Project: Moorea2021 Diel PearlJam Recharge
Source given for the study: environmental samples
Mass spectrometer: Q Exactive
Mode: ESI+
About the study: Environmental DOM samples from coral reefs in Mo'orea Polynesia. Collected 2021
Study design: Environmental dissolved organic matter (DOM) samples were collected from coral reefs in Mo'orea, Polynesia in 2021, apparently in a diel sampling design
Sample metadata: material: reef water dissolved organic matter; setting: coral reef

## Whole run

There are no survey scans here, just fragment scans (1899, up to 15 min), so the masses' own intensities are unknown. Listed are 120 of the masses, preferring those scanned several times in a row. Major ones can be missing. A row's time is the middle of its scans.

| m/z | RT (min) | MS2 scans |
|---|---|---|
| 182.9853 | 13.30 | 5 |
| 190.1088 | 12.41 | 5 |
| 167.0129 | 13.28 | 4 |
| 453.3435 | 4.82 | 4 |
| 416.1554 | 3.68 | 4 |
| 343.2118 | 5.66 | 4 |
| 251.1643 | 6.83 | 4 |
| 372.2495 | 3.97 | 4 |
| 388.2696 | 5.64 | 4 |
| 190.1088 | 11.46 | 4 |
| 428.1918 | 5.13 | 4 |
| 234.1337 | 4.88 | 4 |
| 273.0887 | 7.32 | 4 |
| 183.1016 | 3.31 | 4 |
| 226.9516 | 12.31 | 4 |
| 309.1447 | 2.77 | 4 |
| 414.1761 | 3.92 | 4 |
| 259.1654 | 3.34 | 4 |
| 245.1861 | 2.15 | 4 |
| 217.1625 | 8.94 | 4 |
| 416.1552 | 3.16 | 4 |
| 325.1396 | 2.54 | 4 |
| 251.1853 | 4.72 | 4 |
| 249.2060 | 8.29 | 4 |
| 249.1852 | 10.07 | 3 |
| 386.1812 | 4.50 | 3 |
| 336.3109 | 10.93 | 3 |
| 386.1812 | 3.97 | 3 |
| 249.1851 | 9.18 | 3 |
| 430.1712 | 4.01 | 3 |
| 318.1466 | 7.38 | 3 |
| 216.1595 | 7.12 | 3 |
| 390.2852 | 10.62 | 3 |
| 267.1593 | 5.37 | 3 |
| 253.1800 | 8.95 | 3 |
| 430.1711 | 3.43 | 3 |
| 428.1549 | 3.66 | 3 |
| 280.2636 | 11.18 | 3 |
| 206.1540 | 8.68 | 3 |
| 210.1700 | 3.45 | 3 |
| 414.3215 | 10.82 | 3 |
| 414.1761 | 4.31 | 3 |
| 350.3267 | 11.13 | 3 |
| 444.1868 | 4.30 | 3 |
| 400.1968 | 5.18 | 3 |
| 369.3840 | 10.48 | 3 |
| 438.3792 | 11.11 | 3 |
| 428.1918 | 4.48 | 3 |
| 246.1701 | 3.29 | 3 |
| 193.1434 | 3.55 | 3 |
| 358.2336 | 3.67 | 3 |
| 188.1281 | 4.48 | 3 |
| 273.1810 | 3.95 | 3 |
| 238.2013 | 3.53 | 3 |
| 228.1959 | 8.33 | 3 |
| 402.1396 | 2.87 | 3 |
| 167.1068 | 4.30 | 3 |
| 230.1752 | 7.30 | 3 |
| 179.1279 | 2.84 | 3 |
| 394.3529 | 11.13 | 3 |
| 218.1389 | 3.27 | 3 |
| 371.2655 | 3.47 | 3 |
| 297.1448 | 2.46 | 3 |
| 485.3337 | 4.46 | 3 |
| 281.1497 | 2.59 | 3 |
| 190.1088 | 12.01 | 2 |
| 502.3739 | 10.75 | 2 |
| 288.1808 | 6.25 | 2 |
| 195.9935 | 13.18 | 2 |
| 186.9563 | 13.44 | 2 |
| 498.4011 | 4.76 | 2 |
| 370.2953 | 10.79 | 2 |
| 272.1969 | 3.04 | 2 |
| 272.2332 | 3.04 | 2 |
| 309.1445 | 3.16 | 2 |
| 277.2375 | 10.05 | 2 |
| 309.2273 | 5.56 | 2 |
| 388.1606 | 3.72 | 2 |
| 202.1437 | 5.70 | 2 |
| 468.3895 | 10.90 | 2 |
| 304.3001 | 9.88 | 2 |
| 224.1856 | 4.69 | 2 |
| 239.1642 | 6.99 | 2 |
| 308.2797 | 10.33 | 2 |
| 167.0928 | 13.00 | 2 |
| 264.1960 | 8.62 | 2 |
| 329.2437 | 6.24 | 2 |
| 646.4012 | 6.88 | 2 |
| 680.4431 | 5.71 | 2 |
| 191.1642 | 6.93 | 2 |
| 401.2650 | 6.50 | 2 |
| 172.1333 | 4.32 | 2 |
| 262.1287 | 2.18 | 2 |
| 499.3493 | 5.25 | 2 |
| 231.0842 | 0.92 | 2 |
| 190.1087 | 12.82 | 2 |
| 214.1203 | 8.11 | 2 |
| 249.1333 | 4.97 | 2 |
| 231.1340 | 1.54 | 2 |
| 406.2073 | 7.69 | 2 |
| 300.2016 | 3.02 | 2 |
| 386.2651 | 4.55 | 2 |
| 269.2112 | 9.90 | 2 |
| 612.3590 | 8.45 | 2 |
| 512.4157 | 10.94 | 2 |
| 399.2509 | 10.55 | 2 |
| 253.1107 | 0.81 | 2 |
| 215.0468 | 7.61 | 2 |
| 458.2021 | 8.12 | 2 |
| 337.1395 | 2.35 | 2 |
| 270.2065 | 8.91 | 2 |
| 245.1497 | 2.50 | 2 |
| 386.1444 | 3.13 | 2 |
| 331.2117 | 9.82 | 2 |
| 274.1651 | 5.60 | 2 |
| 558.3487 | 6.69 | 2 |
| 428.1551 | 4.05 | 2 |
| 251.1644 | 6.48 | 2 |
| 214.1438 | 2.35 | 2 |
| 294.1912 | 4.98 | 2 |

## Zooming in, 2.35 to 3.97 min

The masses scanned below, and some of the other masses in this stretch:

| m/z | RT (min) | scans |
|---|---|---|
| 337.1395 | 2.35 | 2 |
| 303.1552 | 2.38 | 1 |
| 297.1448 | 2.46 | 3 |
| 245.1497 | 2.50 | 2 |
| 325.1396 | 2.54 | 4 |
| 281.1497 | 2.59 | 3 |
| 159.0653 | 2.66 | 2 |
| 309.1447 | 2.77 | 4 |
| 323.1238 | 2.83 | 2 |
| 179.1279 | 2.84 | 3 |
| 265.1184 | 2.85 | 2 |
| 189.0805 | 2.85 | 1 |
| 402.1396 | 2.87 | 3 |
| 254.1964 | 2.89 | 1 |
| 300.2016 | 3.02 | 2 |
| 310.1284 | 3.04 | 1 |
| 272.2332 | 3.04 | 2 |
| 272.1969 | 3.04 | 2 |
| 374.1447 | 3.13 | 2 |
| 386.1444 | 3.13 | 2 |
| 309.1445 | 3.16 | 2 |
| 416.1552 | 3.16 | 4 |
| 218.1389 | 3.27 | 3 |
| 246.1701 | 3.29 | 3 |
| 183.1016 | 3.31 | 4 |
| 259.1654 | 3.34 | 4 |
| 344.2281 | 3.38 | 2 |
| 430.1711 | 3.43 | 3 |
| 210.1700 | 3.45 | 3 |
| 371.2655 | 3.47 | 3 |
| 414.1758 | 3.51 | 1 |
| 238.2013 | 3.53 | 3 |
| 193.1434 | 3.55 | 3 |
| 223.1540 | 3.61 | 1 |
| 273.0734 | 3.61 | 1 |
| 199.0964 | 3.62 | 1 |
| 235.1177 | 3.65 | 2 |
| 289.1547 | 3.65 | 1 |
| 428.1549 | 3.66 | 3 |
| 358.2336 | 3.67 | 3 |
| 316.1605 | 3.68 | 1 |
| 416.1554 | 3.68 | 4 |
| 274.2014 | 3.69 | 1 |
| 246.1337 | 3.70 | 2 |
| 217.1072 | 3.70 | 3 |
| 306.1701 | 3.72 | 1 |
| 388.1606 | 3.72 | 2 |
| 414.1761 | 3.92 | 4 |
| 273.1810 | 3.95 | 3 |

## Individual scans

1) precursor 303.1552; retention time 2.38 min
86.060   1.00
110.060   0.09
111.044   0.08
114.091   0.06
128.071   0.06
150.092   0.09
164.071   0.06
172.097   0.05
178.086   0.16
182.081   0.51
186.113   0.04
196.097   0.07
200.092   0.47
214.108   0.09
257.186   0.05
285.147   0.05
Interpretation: C13H23N2O6+; most likely C13H22N2O6 as [M+H]+. No structure assigned. Class: Carboxylic acids and derivatives.
Candidates for C13H22N2O6 [M+H]+, with the chance of each: 0.16 CC(NC(=O)CCCCC(=O)NCCCC(=O)O)C(=O)O (in silico); 0.84 other
Peaks: 214.108 = C10H16NO4+; 200.092 = C9H14NO4+; 196.097 = C10H14NO3+; 186.113 = C9H16NO3+; 182.081 = C9H12NO3+; 178.086 = C10H12NO2+; 172.097 = C8H14NO3+; 164.071 = C9H10NO2+; 150.092 = C9H12NO+; 128.071 = C6H10NO2+; 114.091 = C6H12NO+; 111.044 = C6H7O2+; 110.060 = C6H8NO+; 86.060 = C4H8NO+

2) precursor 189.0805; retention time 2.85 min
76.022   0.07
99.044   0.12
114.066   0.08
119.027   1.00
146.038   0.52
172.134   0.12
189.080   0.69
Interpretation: C6H13N4OS+; most likely C6H12N4OS as [M+H]+. No structure assigned.
Candidates for C6H12N4OS [M+H]+, with the chance of each: 0.14 CN(C)c1nsc(OCCN)n1 (in silico); 0.86 other
Peaks: 189.080 = C6H13N4OS+ precursor; 146.038 = C4H8N3OS+; 119.027 = C3H7N2OS+; 114.066 = C4H8N3O+; 76.022 = C2H6NS+

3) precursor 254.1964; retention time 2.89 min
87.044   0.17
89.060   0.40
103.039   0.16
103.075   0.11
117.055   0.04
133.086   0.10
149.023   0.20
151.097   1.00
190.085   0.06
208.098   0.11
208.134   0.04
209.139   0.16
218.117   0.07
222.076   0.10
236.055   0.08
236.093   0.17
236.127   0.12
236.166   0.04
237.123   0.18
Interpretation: C11H28NO5+; most likely C11H24O5 as [M+NH4]+. No structure assigned.
Peaks: 209.139 = C9H21O5+; 151.097 = C6H15O4+; 133.086 = C6H13O3+; 117.055 = C5H9O3+; 103.075 = C5H11O2+; 103.039 = C4H7O3+; 89.060 = C4H9O2+; 87.044 = C4H7O2+

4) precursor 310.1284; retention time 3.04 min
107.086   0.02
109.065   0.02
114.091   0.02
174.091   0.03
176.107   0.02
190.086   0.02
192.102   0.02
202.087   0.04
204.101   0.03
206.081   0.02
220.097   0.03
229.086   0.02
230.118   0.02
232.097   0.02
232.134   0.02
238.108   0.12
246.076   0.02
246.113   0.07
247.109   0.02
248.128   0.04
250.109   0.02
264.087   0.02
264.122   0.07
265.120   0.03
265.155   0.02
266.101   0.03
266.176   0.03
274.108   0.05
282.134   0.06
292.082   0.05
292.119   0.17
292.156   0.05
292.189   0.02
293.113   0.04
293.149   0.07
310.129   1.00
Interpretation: The ion is C15H20NO6+.
Peaks: 310.129 = C15H20NO6+ precursor; 292.119 = C15H18NO5+; 282.134 = C14H20NO5+; 274.108 = C15H16NO4+; 264.122 = C14H18NO4+; 264.087 = C13H14NO5+; 248.128 = C14H18NO3+; 246.113 = C14H16NO3+; 246.076 = C13H12NO4+; 238.108 = C12H16NO4+; 232.134 = C14H18NO2+; 232.097 = C13H14NO3+; 230.118 = C14H16NO2+; 229.086 = C14H13O3+; 220.097 = C12H14NO3+; 206.081 = C11H12NO3+; 204.101 = C12H14NO2+; 202.087 = C12H12NO2+; 192.102 = C11H14NO2+; 190.086 = C11H12NO2+; 176.107 = C11H14NO+; 174.091 = C11H12NO+; 114.091 = C6H12NO+; 109.065 = C7H9O+; 107.086 = C8H11+

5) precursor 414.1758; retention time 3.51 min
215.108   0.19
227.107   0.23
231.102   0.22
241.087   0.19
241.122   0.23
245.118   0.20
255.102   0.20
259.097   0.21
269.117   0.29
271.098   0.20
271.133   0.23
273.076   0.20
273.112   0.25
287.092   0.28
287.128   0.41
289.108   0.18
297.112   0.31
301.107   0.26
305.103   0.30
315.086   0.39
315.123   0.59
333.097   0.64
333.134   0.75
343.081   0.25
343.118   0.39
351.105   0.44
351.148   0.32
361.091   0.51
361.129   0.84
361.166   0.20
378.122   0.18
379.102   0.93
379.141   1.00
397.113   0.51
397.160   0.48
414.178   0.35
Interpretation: C19H28NO9+; most likely C19H24O9 as [M+NH4]+. No structure assigned.
Peaks: 414.178 = C19H28NO9+ precursor; 361.129 = C19H21O7+; 343.118 = C19H19O6+; 333.134 = C18H21O6+; 333.097 = C17H17O7+; 315.123 = C18H19O5+; 315.086 = C17H15O6+; 305.103 = C16H17O6+; 301.107 = C17H17O5+; 297.112 = C18H17O4+; 289.108 = C16H17O5+; 287.128 = C17H19O4+; 287.092 = C16H15O5+; 273.112 = C16H17O4+; 271.133 = C17H19O3+; 271.098 = C16H15O4+; 269.117 = C17H17O3+; 255.102 = C16H15O3+; 245.118 = C15H17O3+; 241.122 = C16H17O2+; 231.102 = C14H15O3+; 227.107 = C15H15O2+; 215.108 = C14H15O2+

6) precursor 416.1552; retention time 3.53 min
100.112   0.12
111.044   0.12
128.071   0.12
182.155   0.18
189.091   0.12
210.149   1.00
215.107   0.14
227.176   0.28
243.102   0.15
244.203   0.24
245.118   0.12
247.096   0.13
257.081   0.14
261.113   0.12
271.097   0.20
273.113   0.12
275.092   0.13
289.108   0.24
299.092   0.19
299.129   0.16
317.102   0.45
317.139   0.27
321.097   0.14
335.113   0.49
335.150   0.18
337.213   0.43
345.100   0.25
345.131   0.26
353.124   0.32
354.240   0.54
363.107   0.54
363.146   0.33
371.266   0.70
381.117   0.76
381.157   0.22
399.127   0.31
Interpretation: The ion is C18H26NO10+. A better scan would help confirm this.
Peaks: 363.107 = C18H19O8+; 353.124 = C17H21O8+; 335.113 = C17H19O7+; 321.097 = C16H17O7+; 317.102 = C17H17O6+; 299.092 = C17H15O5+; 289.108 = C16H17O5+; 275.092 = C15H15O5+; 273.113 = C16H17O4+; 271.097 = C16H15O4+; 261.113 = C15H17O4+; 257.081 = C15H13O4+; 247.096 = C14H15O4+; 245.118 = C15H17O3+; 243.102 = C15H15O3+; 215.107 = C14H15O2+; 210.149 = C12H20NO2+; 189.091 = C12H13O2+; 182.155 = C11H20NO+; 111.044 = C6H7O2+

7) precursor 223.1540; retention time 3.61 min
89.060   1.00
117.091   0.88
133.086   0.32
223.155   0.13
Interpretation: [M+H]+ of C10H22O5; best candidate, uncertain: 3,6,9,12-Tetraoxatetradecan-1-ol, CCOCCOCCOCCOCCO. Class: Organooxygen compounds.
Candidates for C10H22O5 [M+H]+, with the chance of each: 0.56 3,6,9,12-Tetraoxatetradecan-1-ol, CCOCCOCCOCCOCCO; 0.44 other
Peaks: 223.155 = C10H23O5+ precursor; 133.086 = C6H13O3+; 117.091 = C6H13O2+; 89.060 = C4H9O2+

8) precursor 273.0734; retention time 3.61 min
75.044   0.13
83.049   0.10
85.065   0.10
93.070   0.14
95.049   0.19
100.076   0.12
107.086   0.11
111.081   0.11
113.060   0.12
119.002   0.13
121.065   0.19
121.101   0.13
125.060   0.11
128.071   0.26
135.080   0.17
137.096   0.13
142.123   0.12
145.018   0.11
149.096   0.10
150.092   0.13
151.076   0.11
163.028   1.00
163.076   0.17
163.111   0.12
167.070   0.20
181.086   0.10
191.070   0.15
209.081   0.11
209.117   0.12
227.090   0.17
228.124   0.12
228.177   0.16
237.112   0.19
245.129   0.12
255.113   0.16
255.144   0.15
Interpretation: Low-mass fragments fit 151.076 C9H11O2+, 149.096 C10H13O+, 137.096 C9H13O+, 135.080 C9H11O+, 128.071 C6H10NO2+, 125.060 C7H9O2+, 121.101 C9H13+, 121.065 C8H9O+, 113.060 C6H9O2+, 111.081 C7H11O+, 107.086 C8H11+, 100.076 C5H10NO+, 95.049 C6H7O+, 93.070 C7H9+, 85.065 C5H9O+, 83.049 C5H7O+, 75.044 C3H7O2+.

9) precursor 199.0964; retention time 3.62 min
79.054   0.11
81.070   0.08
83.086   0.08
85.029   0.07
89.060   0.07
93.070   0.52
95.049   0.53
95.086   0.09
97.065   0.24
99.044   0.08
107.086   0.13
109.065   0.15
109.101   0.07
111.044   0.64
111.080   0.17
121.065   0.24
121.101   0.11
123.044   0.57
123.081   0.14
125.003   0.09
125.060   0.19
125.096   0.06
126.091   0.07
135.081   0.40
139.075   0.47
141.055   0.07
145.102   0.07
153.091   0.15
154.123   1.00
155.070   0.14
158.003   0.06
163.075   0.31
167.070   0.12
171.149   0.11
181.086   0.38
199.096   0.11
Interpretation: The ion is C10H15O4+.
Peaks: 199.096 = C10H15O4+ precursor; 181.086 = C10H13O3+; 167.070 = C9H11O3+; 163.075 = C10H11O2+; 155.070 = C8H11O3+; 153.091 = C9H13O2+; 141.055 = C7H9O3+; 139.075 = C8H11O2+; 135.081 = C9H11O+; 125.096 = C8H13O+; 125.060 = C7H9O2+; 123.081 = C8H11O+; 123.044 = C7H7O2+; 121.101 = C9H13+; 121.065 = C8H9O+; 111.080 = C7H11O+; 111.044 = C6H7O2+; 109.101 = C8H13+; 109.065 = C7H9O+; 107.086 = C8H11+; 99.044 = C5H7O2+; 97.065 = C6H9O+; 95.086 = C7H11+; 95.049 = C6H7O+; 93.070 = C7H9+; 89.060 = C4H9O2+; 85.029 = C4H5O2+; 83.086 = C6H11+; 81.070 = C6H9+; 79.054 = C6H7+

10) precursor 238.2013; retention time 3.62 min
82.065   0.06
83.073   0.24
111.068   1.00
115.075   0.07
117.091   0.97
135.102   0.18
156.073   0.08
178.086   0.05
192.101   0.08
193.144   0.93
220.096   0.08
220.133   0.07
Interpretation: Ion formula probably C11H28NO4+. A better scan would help confirm this.
Peaks: 193.144 = C9H21O4+; 135.102 = C6H15O3+; 117.091 = C6H13O2+; 115.075 = C6H11O2+

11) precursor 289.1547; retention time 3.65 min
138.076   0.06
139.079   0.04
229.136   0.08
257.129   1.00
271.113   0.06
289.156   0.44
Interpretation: [M+H]+ of C16H20N2O3; best candidate, uncertain: COC(=O)c1ccc(C)cc1C1=NC(C)(C(C)C)C(=O)N1.
Candidates for C16H20N2O3 [M+H]+, with the chance of each: 0.60 COC(=O)c1ccc(C)cc1C1=NC(C)(C(C)C)C(=O)N1; 0.16 Imazamethabenz methyl (meta), COC(=O)c1cc(C)ccc1C1=NC(C)(C(C)C)C(=O)N1; 0.06 Rollipyrrole, C=CC1=C(C)C(=O)NC1(C=C1NC(=O)C(CC)=C1C)OC; 0.04 CCC1=C(C)C(=O)NC1=Cc1[nH]c(C)c(C(=O)OC)c1C; 0.14 other
Peaks: 289.156 = C16H21N2O3+ precursor; 257.129 = C15H17N2O2+

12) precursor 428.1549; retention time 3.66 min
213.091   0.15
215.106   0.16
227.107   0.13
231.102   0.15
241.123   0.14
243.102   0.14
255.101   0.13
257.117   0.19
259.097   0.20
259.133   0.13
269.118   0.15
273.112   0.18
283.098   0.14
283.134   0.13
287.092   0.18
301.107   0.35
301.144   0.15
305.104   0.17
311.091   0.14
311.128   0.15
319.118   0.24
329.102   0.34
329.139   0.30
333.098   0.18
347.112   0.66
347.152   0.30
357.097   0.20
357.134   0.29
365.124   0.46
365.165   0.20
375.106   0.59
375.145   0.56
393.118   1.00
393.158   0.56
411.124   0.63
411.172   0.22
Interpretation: C19H26NO10+; most likely C19H22O10 as [M+NH4]+. No structure assigned.
Peaks: 393.118 = C19H21O9+; 365.124 = C18H21O8+; 357.097 = C19H17O7+; 347.112 = C18H19O7+; 333.098 = C17H17O7+; 329.102 = C18H17O6+; 319.118 = C17H19O6+; 301.144 = C18H21O4+; 301.107 = C17H17O5+; 287.092 = C16H15O5+; 283.134 = C18H19O3+; 283.098 = C17H15O4+; 273.112 = C16H17O4+; 269.118 = C17H17O3+; 259.133 = C16H19O3+; 259.097 = C15H15O4+; 257.117 = C16H17O3+; 255.101 = C16H15O3+; 243.102 = C15H15O3+; 241.123 = C16H17O2+; 231.102 = C14H15O3+; 227.107 = C15H15O2+; 215.106 = C14H15O2+; 213.091 = C14H13O2+

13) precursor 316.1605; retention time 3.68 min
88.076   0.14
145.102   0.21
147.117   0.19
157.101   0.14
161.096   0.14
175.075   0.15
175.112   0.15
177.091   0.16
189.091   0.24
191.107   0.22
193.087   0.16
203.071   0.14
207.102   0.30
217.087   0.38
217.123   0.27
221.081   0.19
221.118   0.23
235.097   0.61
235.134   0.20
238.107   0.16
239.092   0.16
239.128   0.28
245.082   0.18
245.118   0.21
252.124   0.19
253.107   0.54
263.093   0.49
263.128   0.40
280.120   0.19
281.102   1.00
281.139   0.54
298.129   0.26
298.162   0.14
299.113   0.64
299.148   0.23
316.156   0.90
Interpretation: Ion formula probably C11H26NO9+. Another ion of the same compound would help confirm this. Some main peaks are unassigned, so the spectrum may be mixed.

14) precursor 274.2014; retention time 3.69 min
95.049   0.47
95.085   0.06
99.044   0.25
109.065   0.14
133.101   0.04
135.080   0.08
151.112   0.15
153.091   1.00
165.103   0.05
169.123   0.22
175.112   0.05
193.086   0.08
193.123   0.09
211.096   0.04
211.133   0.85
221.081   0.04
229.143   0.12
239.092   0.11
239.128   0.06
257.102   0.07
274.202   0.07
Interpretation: The ion is C14H28NO4+. A better scan would help confirm this.
Peaks: 274.202 = C14H28NO4+ precursor; 229.143 = C12H21O4+; 211.133 = C12H19O3+; 193.123 = C12H17O2+; 175.112 = C12H15O+; 169.123 = C10H17O2+; 135.080 = C9H11O+; 133.101 = C10H13+; 109.065 = C7H9O+; 99.044 = C5H7O2+; 95.085 = C7H11+; 95.049 = C6H7O+

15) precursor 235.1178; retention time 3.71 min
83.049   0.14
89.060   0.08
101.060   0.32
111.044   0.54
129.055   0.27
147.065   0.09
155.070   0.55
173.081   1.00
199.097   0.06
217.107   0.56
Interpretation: [M+H]+ of C10H18O6; best candidate, uncertain: 6-[2-(2-hydroxyethoxy)ethoxy]-6-oxohexanoic acid, O=C(O)CCCCC(=O)OCCOCCO. Class: Hydroxy acids and derivatives.
Candidates for C10H18O6 [M+H]+, with the chance of each: 0.53 6-[2-(2-hydroxyethoxy)ethoxy]-6-oxohexanoic acid, O=C(O)CCCCC(=O)OCCOCCO; 0.18 bis(2-hydroxyethyl) hexanedioate, O=C(CCCCC(=O)OCCO)OCCO; 0.29 other
Peaks: 217.107 = C10H17O5+; 199.097 = C10H15O4+; 173.081 = C8H13O4+; 155.070 = C8H11O3+; 147.065 = C6H11O4+; 129.055 = C6H9O3+; 111.044 = C6H7O2+; 101.060 = C5H9O2+; 89.060 = C4H9O2+; 83.049 = C5H7O+

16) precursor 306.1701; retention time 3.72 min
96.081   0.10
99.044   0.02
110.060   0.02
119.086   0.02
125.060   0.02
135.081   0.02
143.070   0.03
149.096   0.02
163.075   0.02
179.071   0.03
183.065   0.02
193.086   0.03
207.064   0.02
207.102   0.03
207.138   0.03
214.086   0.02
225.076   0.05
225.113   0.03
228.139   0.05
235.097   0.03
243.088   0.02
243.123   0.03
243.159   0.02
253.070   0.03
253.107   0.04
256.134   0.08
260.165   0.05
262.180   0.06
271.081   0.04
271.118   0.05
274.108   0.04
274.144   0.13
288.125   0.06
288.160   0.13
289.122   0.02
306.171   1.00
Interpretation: C17H24NO4+; most likely C17H23NO4 as [M+H]+. No structure assigned.
Peaks: 306.171 = C17H24NO4+ precursor; 288.160 = C17H22NO3+; 274.144 = C16H20NO3+; 262.180 = C16H24NO2+; 260.165 = C16H22NO2+; 256.134 = C16H18NO2+; 235.097 = C13H15O4+; 228.139 = C15H18NO+; 225.113 = C12H17O4+; 207.138 = C13H19O2+; 207.102 = C12H15O3+; 193.086 = C11H13O3+; 183.065 = C9H11O4+; 179.071 = C10H11O3+; 163.075 = C10H11O2+; 149.096 = C10H13O+; 143.070 = C7H11O3+; 135.081 = C9H11O+; 125.060 = C7H9O2+; 119.086 = C9H11+; 110.060 = C6H8NO+; 99.044 = C5H7O2+; 96.081 = C6H10N+

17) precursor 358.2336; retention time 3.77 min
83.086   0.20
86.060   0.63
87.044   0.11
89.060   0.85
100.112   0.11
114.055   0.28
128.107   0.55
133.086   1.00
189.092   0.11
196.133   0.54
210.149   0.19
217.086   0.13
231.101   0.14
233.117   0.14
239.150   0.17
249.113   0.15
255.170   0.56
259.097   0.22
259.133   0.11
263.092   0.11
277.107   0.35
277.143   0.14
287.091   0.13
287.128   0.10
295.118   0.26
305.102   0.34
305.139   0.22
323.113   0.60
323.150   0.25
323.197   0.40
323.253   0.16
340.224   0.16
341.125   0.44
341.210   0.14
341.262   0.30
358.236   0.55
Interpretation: Tentative formulas, best first: C17H32N3O5+, score 0.91. If right, neutral C17H31N3O5, [M+H]+. Under C17H32N3O5+: assigned product ions: 340.224 C17H30N3O4+, 323.197 C17H27N2O4+, 255.170 C13H23N2O3+, 233.117 C14H17O3+, 210.149 C12H20NO2+, 196.133 C11H18NO2+, 189.092 C12H13O2+, 128.107 C7H14NO+, 114.055 C5H8NO2+, 100.112 C6H14N+, 87.044 C4H7O2+, 86.060 C4H8NO+, 83.086 C6H11+. Losses from the precursor: H2O to 340.224, H2O + NH3 to 323.197.

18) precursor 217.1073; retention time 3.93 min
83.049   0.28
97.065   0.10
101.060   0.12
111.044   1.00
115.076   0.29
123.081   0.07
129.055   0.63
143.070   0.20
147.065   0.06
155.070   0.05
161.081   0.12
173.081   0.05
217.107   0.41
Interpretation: The ion is C10H17O5+.
Peaks: 217.107 = C10H17O5+ precursor; 173.081 = C8H13O4+; 161.081 = C7H13O4+; 155.070 = C8H11O3+; 147.065 = C6H11O4+; 143.070 = C7H11O3+; 129.055 = C6H9O3+; 123.081 = C8H11O+; 115.076 = C6H11O2+; 111.044 = C6H7O2+; 101.060 = C5H9O2+; 97.065 = C6H9O+; 83.049 = C5H7O+

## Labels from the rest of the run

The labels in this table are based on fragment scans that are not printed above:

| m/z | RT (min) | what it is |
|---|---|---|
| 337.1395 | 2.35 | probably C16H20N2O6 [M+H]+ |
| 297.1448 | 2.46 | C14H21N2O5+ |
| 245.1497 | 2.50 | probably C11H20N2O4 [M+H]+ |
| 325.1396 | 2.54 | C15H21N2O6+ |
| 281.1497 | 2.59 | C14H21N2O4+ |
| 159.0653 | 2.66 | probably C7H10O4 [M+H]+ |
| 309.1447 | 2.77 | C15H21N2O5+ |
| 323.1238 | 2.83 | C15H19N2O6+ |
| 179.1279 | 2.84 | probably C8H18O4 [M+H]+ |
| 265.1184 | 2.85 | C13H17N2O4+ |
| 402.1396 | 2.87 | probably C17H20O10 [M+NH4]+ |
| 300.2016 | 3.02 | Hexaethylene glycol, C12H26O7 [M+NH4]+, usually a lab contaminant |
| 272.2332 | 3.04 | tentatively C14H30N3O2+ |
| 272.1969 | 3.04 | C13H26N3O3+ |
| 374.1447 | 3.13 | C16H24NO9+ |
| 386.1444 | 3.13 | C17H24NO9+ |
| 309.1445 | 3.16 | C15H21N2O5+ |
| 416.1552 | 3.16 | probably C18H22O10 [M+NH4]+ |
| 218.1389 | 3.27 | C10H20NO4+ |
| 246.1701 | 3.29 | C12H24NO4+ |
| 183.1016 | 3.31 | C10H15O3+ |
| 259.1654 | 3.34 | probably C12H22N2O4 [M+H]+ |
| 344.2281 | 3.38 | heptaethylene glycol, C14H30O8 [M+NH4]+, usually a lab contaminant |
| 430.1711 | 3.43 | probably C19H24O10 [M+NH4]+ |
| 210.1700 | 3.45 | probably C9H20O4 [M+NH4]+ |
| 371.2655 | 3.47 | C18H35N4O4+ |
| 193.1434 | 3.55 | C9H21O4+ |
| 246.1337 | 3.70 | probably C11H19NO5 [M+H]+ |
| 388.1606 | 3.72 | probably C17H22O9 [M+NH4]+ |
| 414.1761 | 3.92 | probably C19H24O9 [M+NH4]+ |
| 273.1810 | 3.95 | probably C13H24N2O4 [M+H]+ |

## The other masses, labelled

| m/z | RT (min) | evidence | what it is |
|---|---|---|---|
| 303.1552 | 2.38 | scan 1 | probably C13H22N2O6 [M+H]+ |
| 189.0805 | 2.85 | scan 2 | probably C6H12N4OS [M+H]+ |
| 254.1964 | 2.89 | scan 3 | probably C11H24O5 [M+NH4]+ |
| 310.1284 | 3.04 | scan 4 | C15H20NO6+ |
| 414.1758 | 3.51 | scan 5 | probably C19H24O9 [M+NH4]+ |
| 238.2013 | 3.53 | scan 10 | tentatively C11H28NO4+ |
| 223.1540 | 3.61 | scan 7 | tentatively 3,6,9,12-Tetraoxatetradecan-1-ol, C10H22O5 [M+H]+, usually a lab contaminant |
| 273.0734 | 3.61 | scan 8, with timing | probably [M+K]+ of the molecule that gives 235.1177 (C10H18O6), usually a lab contaminant |
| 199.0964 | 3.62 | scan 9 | C10H15O4+ |
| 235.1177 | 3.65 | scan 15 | tentatively 6-[2-(2-hydroxyethoxy)ethoxy]-6-oxohexanoic acid, C10H18O6 [M+H]+, usually a lab contaminant |
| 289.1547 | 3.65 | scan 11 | tentatively COC(=O)c1ccc(C)cc1C1=NC(C)(C(C)C)C(=O)N1, C16H20N2O3 [M+H]+ |
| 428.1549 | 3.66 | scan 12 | probably C19H22O10 [M+NH4]+ |
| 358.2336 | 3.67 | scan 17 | unlabelled |
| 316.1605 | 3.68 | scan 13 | tentatively C11H26NO9+ (the spectrum may be mixed) |
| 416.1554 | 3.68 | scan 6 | probably C18H26NO10+ |
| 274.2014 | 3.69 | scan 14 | probably C14H28NO4+ |
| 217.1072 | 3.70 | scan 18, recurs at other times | C10H17O5+ (perhaps background, or a peak's tail) |
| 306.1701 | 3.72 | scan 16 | probably C17H23NO4 [M+H]+ |

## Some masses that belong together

- At 3.65 min, 2 masses probably come from one molecule, tentatively 6-[2-(2-hydroxyethoxy)ethoxy]-6-oxohexanoic acid (C10H18O6), usually a lab contaminant: 235.1177 [M+H]+ and 273.0734 [M+K]+.